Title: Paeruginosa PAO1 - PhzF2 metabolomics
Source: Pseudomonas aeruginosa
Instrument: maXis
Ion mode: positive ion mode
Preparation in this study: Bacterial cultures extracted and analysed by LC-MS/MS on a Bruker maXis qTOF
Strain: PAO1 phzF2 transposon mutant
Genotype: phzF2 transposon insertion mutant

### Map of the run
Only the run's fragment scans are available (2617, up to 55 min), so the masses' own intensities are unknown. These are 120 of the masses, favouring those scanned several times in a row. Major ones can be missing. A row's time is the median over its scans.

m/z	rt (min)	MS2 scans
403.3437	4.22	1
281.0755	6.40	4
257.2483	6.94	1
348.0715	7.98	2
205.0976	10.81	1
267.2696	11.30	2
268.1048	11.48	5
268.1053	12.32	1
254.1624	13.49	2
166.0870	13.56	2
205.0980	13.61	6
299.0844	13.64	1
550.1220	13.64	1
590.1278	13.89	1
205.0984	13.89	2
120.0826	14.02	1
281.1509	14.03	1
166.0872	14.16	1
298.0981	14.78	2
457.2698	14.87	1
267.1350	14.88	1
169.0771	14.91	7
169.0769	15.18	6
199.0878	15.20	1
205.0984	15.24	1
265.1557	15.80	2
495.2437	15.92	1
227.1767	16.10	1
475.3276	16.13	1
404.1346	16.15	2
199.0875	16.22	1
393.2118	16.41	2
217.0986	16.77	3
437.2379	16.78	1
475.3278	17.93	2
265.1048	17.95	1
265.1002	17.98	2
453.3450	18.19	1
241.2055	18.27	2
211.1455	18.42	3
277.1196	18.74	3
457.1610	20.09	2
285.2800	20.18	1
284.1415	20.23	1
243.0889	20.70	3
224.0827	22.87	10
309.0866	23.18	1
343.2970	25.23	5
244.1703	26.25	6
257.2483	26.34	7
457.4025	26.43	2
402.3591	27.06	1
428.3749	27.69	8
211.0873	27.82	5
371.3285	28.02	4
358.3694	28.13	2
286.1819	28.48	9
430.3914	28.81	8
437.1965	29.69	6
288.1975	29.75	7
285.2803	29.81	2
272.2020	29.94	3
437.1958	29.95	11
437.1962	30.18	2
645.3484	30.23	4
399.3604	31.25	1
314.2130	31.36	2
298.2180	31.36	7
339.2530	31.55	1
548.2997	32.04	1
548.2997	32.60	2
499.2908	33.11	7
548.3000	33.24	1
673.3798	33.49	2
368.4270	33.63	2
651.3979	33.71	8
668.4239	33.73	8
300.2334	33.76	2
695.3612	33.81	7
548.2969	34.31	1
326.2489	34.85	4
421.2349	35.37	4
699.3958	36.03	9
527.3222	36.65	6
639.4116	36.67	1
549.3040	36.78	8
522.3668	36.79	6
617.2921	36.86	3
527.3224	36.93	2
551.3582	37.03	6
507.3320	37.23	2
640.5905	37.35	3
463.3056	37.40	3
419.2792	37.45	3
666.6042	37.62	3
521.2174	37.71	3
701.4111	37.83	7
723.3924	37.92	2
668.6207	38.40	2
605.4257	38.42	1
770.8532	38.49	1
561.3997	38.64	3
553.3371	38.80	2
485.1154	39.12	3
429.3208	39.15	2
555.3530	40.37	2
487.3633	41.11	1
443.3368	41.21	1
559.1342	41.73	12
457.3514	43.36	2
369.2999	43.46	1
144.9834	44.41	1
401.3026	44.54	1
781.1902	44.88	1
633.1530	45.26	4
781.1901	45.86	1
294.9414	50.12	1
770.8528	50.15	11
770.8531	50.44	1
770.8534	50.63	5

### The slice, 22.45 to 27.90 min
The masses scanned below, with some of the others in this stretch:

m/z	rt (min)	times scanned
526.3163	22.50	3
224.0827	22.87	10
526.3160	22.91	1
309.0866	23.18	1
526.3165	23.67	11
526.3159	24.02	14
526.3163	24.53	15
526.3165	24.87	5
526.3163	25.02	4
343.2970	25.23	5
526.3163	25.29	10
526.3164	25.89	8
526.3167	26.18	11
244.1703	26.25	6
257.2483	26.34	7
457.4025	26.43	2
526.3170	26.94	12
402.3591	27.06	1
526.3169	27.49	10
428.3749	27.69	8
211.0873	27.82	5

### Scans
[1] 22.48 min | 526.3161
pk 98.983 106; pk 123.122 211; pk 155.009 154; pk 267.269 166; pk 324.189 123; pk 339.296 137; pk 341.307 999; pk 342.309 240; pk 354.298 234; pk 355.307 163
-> Probably LPS 18:0, C24H48NO9P, as [M+H]+. (p = 0.75).
Peak formulas, by exact mass:
354.298 = C21H40NO3+
341.307 = C21H41O3+
267.269 = C18H35O+
155.009 = C3H8O5P+
98.983 = H4O4P+

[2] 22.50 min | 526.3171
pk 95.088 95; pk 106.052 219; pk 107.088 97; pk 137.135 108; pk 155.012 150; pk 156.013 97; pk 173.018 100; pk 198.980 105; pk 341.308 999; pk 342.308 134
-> The ion is C24H49NO9P+. (p = 0.98). Likely class: Glycerophospholipids.
Peak formulas, by exact mass:
341.308 = C21H41O3+
198.980 = C7H4O5P+

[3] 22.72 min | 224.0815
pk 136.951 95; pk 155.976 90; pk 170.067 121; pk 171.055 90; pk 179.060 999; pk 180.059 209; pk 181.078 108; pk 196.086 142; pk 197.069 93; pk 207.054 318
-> Best ion formula, uncertain: C13H10N3O+. (p = 0.60).
Peak formulas, by exact mass:
207.054 = C13H7N2O+ (NH3 lost)
197.069 = C12H9N2O+ (HCN lost)
196.086 = C12H10N3+ (CO lost)
181.078 = C12H9N2+ (HNCO lost)
179.060 = C12H7N2+ (CH3NO lost)
171.055 = C10H7N2O+ (C3H3N lost)
Structure candidates for C13H9N3O [M+H]+, most likely first:
phenazine-1-carboxamide, NC(=O)c1cccc2nc3ccccc3nc12: 42%
something else: 58%

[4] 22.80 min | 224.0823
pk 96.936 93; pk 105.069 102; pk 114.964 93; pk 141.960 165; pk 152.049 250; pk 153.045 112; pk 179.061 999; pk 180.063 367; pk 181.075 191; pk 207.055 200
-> Likely formula C13H9N3O ([M+H]+, ion C13H10N3O+). (p = 0.88).
Peak formulas, by exact mass:
207.055 = C13H7N2O+ (NH3 lost)
181.075 = C12H9N2+ (HNCO lost)
179.061 = C12H7N2+ (CH3NO lost)
152.049 = C11H6N+ (C2H4N2O lost)
Structure candidates for C13H9N3O [M+H]+, most likely first:
phenazine-1-carboxamide, NC(=O)c1cccc2nc3ccccc3nc12: 43%
something else: 57%

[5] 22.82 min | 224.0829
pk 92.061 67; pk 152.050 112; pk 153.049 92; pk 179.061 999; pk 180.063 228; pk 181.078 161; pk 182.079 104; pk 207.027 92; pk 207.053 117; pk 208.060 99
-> [M+H]+ of C13H9N3O, probably phenazine-1-carboxamide, NC(=O)c1cccc2nc3ccccc3nc12. (p = 0.90). Likely class: Diazanaphthalenes. This scan alone may not settle the call.
Peak formulas, by exact mass:
207.053 = C13H7N2O+ (NH3 lost)
181.078 = C12H9N2+ (HNCO lost)
179.061 = C12H7N2+ (CH3NO lost)
152.050 = C11H6N+ (C2H4N2O lost)
Structure candidates for C13H9N3O [M+H]+, most likely first:
phenazine-1-carboxamide, NC(=O)c1cccc2nc3ccccc3nc12: 90%
something else: 10%

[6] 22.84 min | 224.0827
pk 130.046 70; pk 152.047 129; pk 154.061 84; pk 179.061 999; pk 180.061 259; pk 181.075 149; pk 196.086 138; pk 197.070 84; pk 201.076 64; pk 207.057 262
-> [M+H]+ of C13H9N3O, probably phenazine-1-carboxamide, NC(=O)c1cccc2nc3ccccc3nc12. (p = 0.90). Likely class: Diazanaphthalenes. This scan alone may not settle the call.
Peak formulas, by exact mass:
207.057 = C13H7N2O+ (NH3 lost)
197.070 = C12H9N2O+ (HCN lost)
196.086 = C12H10N3+ (CO lost)
181.075 = C12H9N2+ (HNCO lost)
179.061 = C12H7N2+ (CH3NO lost)
Structure candidates for C13H9N3O [M+H]+, most likely first:
phenazine-1-carboxamide, NC(=O)c1cccc2nc3ccccc3nc12: 90%
something else: 10%

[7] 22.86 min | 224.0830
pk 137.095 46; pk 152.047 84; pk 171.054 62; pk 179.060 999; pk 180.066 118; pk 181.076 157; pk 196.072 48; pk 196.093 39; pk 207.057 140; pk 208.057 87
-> phenazine-1-carboxamide, NC(=O)c1cccc2nc3ccccc3nc12; C13H9N3O, [M+H]+. No standard was run. (p = 0.91). Likely class: Diazanaphthalenes.
Peak formulas, by exact mass:
207.057 = C13H7N2O+ (NH3 lost)
181.076 = C12H9N2+ (HNCO lost)
179.060 = C12H7N2+ (CH3NO lost)
171.054 = C10H7N2O+ (C3H3N lost)
Structure candidates for C13H9N3O [M+H]+, most likely first:
phenazine-1-carboxamide, NC(=O)c1cccc2nc3ccccc3nc12: 91%
something else: 9%

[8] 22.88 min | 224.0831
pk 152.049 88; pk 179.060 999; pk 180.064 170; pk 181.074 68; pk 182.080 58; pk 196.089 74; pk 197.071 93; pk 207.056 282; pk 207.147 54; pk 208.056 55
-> C13H9N3O, [M+H]+: phenazine-1-carboxamide or an isomer (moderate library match). NC(=O)c1cccc2nc3ccccc3nc12. Compound class: Diazanaphthalenes.
Peak formulas, by exact mass:
207.056 = C13H7N2O+ (NH3 lost)
197.071 = C12H9N2O+ (HCN lost)
179.060 = C12H7N2+ (CH3NO lost)
152.049 = C11H6N+ (C2H4N2O lost)

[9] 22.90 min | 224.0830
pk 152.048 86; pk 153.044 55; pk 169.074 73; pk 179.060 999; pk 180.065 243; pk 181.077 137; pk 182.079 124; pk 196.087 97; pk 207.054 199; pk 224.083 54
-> [M+H]+ of C13H9N3O, probably phenazine-1-carboxamide, NC(=O)c1cccc2nc3ccccc3nc12. (p = 0.90). Likely class: Diazanaphthalenes. This scan alone may not settle the call.
Peak formulas, by exact mass:
224.083 = precursor
207.054 = C13H7N2O+ (NH3 lost)
196.087 = C12H10N3+ (CO lost)
181.077 = C12H9N2+ (HNCO lost)
179.060 = C12H7N2+ (CH3NO lost)
Structure candidates for C13H9N3O [M+H]+, most likely first:
phenazine-1-carboxamide, NC(=O)c1cccc2nc3ccccc3nc12: 90%
something else: 10%

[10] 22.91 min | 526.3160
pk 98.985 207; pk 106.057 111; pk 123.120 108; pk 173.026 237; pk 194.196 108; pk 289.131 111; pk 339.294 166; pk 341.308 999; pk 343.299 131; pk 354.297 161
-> A weak lead: LPS 18:0, C24H48NO9P, [M+H]+. (p = 0.58).
Peak formulas, by exact mass:
354.297 = C21H40NO3+
341.308 = C21H41O3+
98.985 = H4O4P+

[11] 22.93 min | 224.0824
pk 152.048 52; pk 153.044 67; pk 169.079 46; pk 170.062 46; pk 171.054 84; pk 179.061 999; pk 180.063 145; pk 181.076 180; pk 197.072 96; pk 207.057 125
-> [M+H]+ of C13H9N3O. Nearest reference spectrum phenazine-1-carboxamide, NC(=O)c1cccc2nc3ccccc3nc12; the fit is partial, so an isomer is as likely. (Organoheterocyclic compounds / Diazanaphthalenes).
Peak formulas, by exact mass:
207.057 = C13H7N2O+ (NH3 lost)
197.072 = C12H9N2O+ (HCN lost)
179.061 = C12H7N2+ (CH3NO lost)
171.054 = C10H7N2O+ (C3H3N lost)

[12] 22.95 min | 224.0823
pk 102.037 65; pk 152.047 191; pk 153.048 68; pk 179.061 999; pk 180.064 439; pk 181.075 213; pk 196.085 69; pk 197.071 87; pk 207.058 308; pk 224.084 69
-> [M+H]+ of C13H9N3O, probably phenazine-1-carboxamide, NC(=O)c1cccc2nc3ccccc3nc12. (p = 0.88). Likely class: Diazanaphthalenes. This scan alone may not settle the call.
Peak formulas, by exact mass:
224.084 = precursor
197.071 = C12H9N2O+ (HCN lost)
196.085 = C12H10N3+ (CO lost)
181.075 = C12H9N2+ (HNCO lost)
179.061 = C12H7N2+ (CH3NO lost)
Structure candidates for C13H9N3O [M+H]+, most likely first:
phenazine-1-carboxamide, NC(=O)c1cccc2nc3ccccc3nc12: 88%
something else: 12%

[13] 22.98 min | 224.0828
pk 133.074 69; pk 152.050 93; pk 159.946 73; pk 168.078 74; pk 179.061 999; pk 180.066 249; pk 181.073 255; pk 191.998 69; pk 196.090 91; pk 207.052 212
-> [M+H]+ of C13H9N3O, probably phenazine-1-carboxamide, NC(=O)c1cccc2nc3ccccc3nc12. (p = 0.89). Likely class: Diazanaphthalenes. This scan alone may not settle the call.
Peak formulas, by exact mass:
179.061 = C12H7N2+ (CH3NO lost)
152.050 = C11H6N+ (C2H4N2O lost)
Structure candidates for C13H9N3O [M+H]+, most likely first:
phenazine-1-carboxamide, NC(=O)c1cccc2nc3ccccc3nc12: 89%
something else: 11%

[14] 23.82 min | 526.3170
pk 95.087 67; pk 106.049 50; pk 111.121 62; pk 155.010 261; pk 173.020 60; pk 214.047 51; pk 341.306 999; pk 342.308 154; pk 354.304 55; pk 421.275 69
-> The ion is C24H49NO9P+. (p = 1.00). Likely class: Glycerophospholipids.
Peak formulas, by exact mass:
421.275 = C21H42O6P+
341.306 = C21H41O3+
214.047 = C5H13NO6P+
173.020 = C3H10O6P+
155.010 = C3H8O5P+
106.049 = C3H8NO3+
95.087 = C7H11+

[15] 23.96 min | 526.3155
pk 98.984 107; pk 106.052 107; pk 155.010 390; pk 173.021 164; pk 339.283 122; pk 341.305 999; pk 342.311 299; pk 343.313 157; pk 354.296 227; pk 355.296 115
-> The ion is C24H49NO9P+. (p = 0.99). Likely class: Glycerophospholipids.
Peak formulas, by exact mass:
341.305 = C21H41O3+
173.021 = C3H10O6P+
155.010 = C3H8O5P+
98.984 = H4O4P+

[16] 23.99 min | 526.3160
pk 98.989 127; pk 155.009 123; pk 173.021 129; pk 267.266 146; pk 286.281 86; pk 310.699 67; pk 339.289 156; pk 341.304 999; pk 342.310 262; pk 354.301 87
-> The ion is C24H49NO9P+. (p = 0.99). Likely class: Glycerophospholipids.
Peak formulas, by exact mass:
354.301 = C21H40NO3+
341.304 = C21H41O3+
339.289 = C21H39O3+
267.266 = C18H35O+
173.021 = C3H10O6P+

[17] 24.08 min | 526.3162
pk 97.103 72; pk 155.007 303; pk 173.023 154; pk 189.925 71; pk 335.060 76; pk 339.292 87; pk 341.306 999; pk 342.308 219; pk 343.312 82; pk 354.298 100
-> The ion is C24H49NO9P+. (p = 0.99). Likely class: Glycerophospholipids.
Peak formulas, by exact mass:
354.298 = C21H40NO3+
341.306 = C21H41O3+
339.292 = C21H39O3+
97.103 = C7H13+

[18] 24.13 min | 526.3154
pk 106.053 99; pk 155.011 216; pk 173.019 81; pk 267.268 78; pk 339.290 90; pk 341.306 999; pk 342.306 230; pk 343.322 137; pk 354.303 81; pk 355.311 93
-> The ion is C24H49NO9P+. (p = 0.99). Likely class: Glycerophospholipids.
Peak formulas, by exact mass:
354.303 = C21H40NO3+
343.322 = C21H43O3+
341.306 = C21H41O3+
339.290 = C21H39O3+
267.268 = C18H35O+
155.011 = C3H8O5P+

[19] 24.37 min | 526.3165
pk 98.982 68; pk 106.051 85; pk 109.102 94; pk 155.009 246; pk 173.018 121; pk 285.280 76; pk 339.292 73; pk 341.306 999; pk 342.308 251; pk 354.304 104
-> The ion is C24H49NO9P+. (p = 0.99). Likely class: Glycerophospholipids.
Peak formulas, by exact mass:
341.306 = C21H41O3+
339.292 = C21H39O3+
285.280 = C18H37O2+
155.009 = C3H8O5P+
109.102 = C8H13+
106.051 = C3H8NO3+

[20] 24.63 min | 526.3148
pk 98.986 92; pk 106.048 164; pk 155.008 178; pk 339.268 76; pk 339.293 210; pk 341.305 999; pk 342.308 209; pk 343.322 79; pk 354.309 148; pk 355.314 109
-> The ion is C24H49NO9P+. (p = 0.98). Likely class: Glycerophospholipids.
Peak formulas, by exact mass:
343.322 = C21H43O3+
341.305 = C21H41O3+
339.293 = C21H39O3+
339.268 = C17H40O4P+
98.986 = H4O4P+

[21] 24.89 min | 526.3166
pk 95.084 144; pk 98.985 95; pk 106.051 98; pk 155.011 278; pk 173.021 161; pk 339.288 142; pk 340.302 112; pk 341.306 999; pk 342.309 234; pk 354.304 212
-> The ion is C24H49NO9P+. (p = 0.99). Likely class: Glycerophospholipids.
Peak formulas, by exact mass:
341.306 = C21H41O3+
339.288 = C21H39O3+
173.021 = C3H10O6P+
155.011 = C3H8O5P+
106.051 = C3H8NO3+
98.985 = H4O4P+

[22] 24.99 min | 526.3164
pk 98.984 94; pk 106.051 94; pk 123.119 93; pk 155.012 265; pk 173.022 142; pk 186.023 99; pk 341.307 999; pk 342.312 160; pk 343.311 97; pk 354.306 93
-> The ion is C24H49NO9P+. (p = 0.99). Likely class: Glycerophospholipids.
Peak formulas, by exact mass:
341.307 = C21H41O3+
173.022 = C3H10O6P+
106.051 = C3H8NO3+
98.984 = H4O4P+

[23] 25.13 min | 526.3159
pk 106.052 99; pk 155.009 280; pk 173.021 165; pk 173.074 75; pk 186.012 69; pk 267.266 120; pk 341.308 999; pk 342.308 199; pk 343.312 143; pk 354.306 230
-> The ion is C24H49NO9P+. (p = 0.99). Likely class: Glycerophospholipids.
Peak formulas, by exact mass:
341.308 = C21H41O3+
173.021 = C3H10O6P+
155.009 = C3H8O5P+

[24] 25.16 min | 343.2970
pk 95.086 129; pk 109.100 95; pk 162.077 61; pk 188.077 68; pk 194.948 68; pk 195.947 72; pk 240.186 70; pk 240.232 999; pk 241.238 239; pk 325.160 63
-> The ion is C19H39N2O3+. (p = 0.99). Likely class: Carboxylic acids and derivatives.
Peak formulas, by exact mass:
240.232 = C15H30NO+
109.100 = C8H13+
95.086 = C7H11+

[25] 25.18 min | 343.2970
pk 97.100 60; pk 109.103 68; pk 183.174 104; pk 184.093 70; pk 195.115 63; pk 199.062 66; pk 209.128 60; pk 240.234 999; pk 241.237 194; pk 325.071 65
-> The ion is C19H39N2O3+. (p = 1.00). Likely class: Carboxylic acids and derivatives.
Peak formulas, by exact mass:
240.234 = C15H30NO+
183.174 = C12H23O+
97.100 = C7H13+

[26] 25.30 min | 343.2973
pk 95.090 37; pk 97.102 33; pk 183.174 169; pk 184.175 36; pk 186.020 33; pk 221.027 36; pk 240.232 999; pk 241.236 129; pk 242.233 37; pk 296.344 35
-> The ion is C19H39N2O3+. (p = 1.00). Likely class: Carboxylic acids and derivatives.
Peak formulas, by exact mass:
240.232 = C15H30NO+
183.174 = C12H23O+

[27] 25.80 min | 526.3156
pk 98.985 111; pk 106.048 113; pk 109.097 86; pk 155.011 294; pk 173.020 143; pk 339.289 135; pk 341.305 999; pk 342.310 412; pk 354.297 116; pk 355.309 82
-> A weak lead: LPS 18:0, C24H48NO9P, [M+H]+. (p = 0.50).
Peak formulas, by exact mass:
354.297 = C21H40NO3+
341.305 = C21H41O3+
339.289 = C21H39O3+
173.020 = C3H10O6P+
155.011 = C3H8O5P+
98.985 = H4O4P+

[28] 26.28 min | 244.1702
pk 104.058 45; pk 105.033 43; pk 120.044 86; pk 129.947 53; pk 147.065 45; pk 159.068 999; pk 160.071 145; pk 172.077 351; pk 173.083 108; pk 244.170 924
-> HHQ, CCCCCCCc1cc(=O)c2ccccc2[nH]1; C16H21NO, [M+H]+. No standard was run. (p = 0.95). Likely class: Quinolines and derivatives.
Peak formulas, by exact mass:
244.170 = precursor
172.077 = C11H10NO+ (C5H12 lost)
120.044 = C7H6NO+
105.033 = C7H5O+
Structure candidates for C16H21NO [M+H]+, most likely first:
HHQ, CCCCCCCc1cc(=O)c2ccccc2[nH]1: 95%
something else: 5%

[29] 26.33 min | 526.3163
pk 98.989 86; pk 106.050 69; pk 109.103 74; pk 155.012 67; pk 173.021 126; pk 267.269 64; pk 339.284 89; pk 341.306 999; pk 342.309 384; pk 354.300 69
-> The ion is C24H49NO9P+. (p = 1.00). Likely class: Glycerophospholipids.
Peak formulas, by exact mass:
354.300 = C21H40NO3+
341.306 = C21H41O3+
267.269 = C18H35O+
173.021 = C3H10O6P+
106.050 = C3H8NO3+

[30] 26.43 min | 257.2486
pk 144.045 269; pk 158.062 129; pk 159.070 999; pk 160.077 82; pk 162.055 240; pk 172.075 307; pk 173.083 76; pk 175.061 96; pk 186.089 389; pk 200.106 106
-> Best ion formula, uncertain: C16H33O2+. The call may need more than this one scan. Some main peaks are unassigned, so the spectrum may be mixed.

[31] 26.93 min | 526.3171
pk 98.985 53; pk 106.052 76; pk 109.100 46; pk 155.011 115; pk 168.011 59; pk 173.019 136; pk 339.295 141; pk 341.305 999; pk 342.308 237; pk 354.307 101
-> The ion is C24H49NO9P+. (p = 1.00). Likely class: Glycerophospholipids.
Peak formulas, by exact mass:
341.305 = C21H41O3+
155.011 = C3H8O5P+
109.100 = C8H13+
98.985 = H4O4P+

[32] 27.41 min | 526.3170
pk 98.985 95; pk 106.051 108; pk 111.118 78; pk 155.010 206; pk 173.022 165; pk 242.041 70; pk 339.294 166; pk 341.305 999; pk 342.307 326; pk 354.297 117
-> Probably LPS 18:0, C24H48NO9P, as [M+H]+. (p = 0.87).
Peak formulas, by exact mass:
354.297 = C21H40NO3+
341.305 = C21H41O3+
242.041 = C6H13NO7P+
155.010 = C3H8O5P+
111.118 = C8H15+
106.051 = C3H8NO3+
98.985 = H4O4P+

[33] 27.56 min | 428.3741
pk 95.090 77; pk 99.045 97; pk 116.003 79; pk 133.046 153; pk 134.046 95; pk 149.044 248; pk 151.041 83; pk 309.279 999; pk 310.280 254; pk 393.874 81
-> Best ion formula, uncertain: C25H50NO4+. (p = 0.55).
Peak formulas, by exact mass:
309.279 = C20H37O2+
134.046 = C4H8NO4+
99.045 = C5H7O2+

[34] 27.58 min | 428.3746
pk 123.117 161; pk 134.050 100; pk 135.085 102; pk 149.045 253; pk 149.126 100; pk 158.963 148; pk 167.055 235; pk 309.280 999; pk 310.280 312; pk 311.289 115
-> Best ion formula, uncertain: C25H50NO4+. Some main peaks are unassigned, so the spectrum may be mixed.

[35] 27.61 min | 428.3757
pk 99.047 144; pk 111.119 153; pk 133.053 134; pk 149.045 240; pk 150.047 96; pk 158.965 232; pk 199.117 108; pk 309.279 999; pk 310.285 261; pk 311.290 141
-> Best ion formula, uncertain: C25H50NO4+.

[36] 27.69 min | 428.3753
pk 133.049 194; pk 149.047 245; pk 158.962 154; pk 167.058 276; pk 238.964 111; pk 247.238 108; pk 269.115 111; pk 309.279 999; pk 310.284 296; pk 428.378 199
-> Best ion formula, uncertain: C25H50NO4+.

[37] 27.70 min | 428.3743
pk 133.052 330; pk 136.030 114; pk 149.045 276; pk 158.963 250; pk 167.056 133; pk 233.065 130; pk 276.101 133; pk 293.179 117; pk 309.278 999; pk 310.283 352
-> Best ion formula, uncertain: C25H50NO4+. Some main peaks are unassigned, so the spectrum may be mixed.

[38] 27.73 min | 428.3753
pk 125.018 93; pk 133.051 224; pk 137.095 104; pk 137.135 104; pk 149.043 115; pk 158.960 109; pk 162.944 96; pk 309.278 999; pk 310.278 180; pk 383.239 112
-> Best ion formula, uncertain: C25H50NO4+. (p = 0.86).
Peak formulas, by exact mass:
309.278 = C20H37O2+
137.095 = C9H13O+
133.051 = C5H9O4+

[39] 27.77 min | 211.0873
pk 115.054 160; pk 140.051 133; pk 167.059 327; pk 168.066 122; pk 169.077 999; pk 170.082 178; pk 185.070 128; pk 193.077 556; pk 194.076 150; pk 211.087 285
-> 1-acetyl beta carboline, CC(=O)c1nccc2c1[nH]c1ccccc12; C13H10N2O, [M+H]+. No standard was run. (p = 0.90). Likely class: Harmala alkaloids.
Peak formulas, by exact mass:
211.087 = precursor
193.077 = C13H9N2+ (H2O lost)
185.070 = C11H9N2O+ (C2H2 lost)
169.077 = C11H9N2+ (C2H2O lost)
115.054 = C9H7+ (C4H4N2O lost)
Structure candidates for C13H10N2O [M+H]+, most likely first:
1-acetyl beta carboline, CC(=O)c1nccc2c1[nH]c1ccccc12: 90%
something else: 10%

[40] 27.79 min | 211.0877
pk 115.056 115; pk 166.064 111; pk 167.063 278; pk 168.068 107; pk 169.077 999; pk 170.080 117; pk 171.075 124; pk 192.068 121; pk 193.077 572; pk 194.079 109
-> Mass differences fit H2O to 193.077, C2H2O to 169.077, CH3NO to 166.064. Formula candidates: C13H11N2O+ 0.79; C12H16ClO+ 0.13. If right, neutral C13H10N2O, [M+H]+. If C13H11N2O+: peaks explained: 193.077 C13H9N2+, 169.077 C11H9N2+, 166.064 C12H8N+. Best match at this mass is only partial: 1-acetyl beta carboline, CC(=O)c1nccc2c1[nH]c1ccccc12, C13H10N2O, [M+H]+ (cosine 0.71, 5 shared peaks).

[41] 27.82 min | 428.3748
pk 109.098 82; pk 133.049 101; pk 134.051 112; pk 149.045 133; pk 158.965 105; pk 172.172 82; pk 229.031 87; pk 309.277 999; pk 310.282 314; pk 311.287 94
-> Best ion formula, uncertain: C25H50NO4+. (p = 0.84).
Peak formulas, by exact mass:
309.277 = C20H37O2+
133.049 = C5H9O4+

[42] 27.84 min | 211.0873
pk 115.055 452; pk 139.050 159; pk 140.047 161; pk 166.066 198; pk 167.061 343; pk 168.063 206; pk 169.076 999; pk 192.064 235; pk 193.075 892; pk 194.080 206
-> [M+H]+ of C13H10N2O, probably 1-acetyl beta carboline, CC(=O)c1nccc2c1[nH]c1ccccc12. (p = 0.88). Likely class: Harmala alkaloids. This scan alone may not settle the call.
Peak formulas, by exact mass:
193.075 = C13H9N2+ (H2O lost)
169.076 = C11H9N2+ (C2H2O lost)
167.061 = C11H7N2+ (C2H4O lost)
166.066 = C12H8N+ (CH3NO lost)
115.055 = C9H7+ (C4H4N2O lost)
Structure candidates for C13H10N2O [M+H]+, most likely first:
1-acetyl beta carboline, CC(=O)c1nccc2c1[nH]c1ccccc12: 88%
something else: 12%

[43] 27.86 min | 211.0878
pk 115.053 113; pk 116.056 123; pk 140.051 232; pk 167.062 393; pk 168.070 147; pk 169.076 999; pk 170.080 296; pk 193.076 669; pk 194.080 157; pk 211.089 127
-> 1-acetyl beta carboline, CC(=O)c1nccc2c1[nH]c1ccccc12; C13H10N2O, [M+H]+. No standard was run. (p = 0.91). Likely class: Harmala alkaloids.
Peak formulas, by exact mass:
211.089 = precursor
193.076 = C13H9N2+ (H2O lost)
169.076 = C11H9N2+ (C2H2O lost)
167.062 = C11H7N2+ (C2H4O lost)
115.053 = C9H7+ (C4H4N2O lost)
Structure candidates for C13H10N2O [M+H]+, most likely first:
1-acetyl beta carboline, CC(=O)c1nccc2c1[nH]c1ccccc12: 91%
something else: 9%

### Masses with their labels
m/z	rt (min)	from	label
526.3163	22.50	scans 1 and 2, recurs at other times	likely LPS 18:0, C24H48NO9P [M+H]+ (perhaps background, or a peak's tail)
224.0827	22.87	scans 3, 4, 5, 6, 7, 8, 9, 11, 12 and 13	likely phenazine-1-carboxamide, C13H9N3O [M+H]+
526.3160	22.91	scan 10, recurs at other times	tentatively LPS 18:0, C24H48NO9P [M+H]+ (perhaps background, or a peak's tail)
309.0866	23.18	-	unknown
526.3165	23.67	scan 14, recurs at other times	C24H49NO9P+ (perhaps background, or a peak's tail)
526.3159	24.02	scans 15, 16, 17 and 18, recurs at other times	C24H49NO9P+ (perhaps background, or a peak's tail)
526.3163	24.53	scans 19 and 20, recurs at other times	C24H49NO9P+ (perhaps background, or a peak's tail)
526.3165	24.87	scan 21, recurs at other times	C24H49NO9P+ (perhaps background, or a peak's tail)
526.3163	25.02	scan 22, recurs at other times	C24H49NO9P+ (perhaps background, or a peak's tail)
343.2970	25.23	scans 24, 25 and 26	C19H39N2O3+
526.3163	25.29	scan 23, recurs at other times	C24H49NO9P+ (perhaps background, or a peak's tail)
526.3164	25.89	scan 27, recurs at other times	tentatively LPS 18:0, C24H48NO9P [M+H]+ (perhaps background, or a peak's tail)
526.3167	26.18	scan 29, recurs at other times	C24H49NO9P+ (perhaps background, or a peak's tail)
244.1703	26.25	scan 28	HHQ, C16H21NO [M+H]+
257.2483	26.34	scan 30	tentatively C16H33O2+ (the spectrum may be mixed)
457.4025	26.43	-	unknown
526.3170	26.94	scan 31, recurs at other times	C24H49NO9P+ (perhaps background, or a peak's tail)
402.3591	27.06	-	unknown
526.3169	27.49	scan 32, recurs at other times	likely LPS 18:0, C24H48NO9P [M+H]+ (perhaps background, or a peak's tail)
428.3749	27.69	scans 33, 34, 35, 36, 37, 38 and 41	tentatively C25H50NO4+
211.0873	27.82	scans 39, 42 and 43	1-acetyl beta carboline, C13H10N2O [M+H]+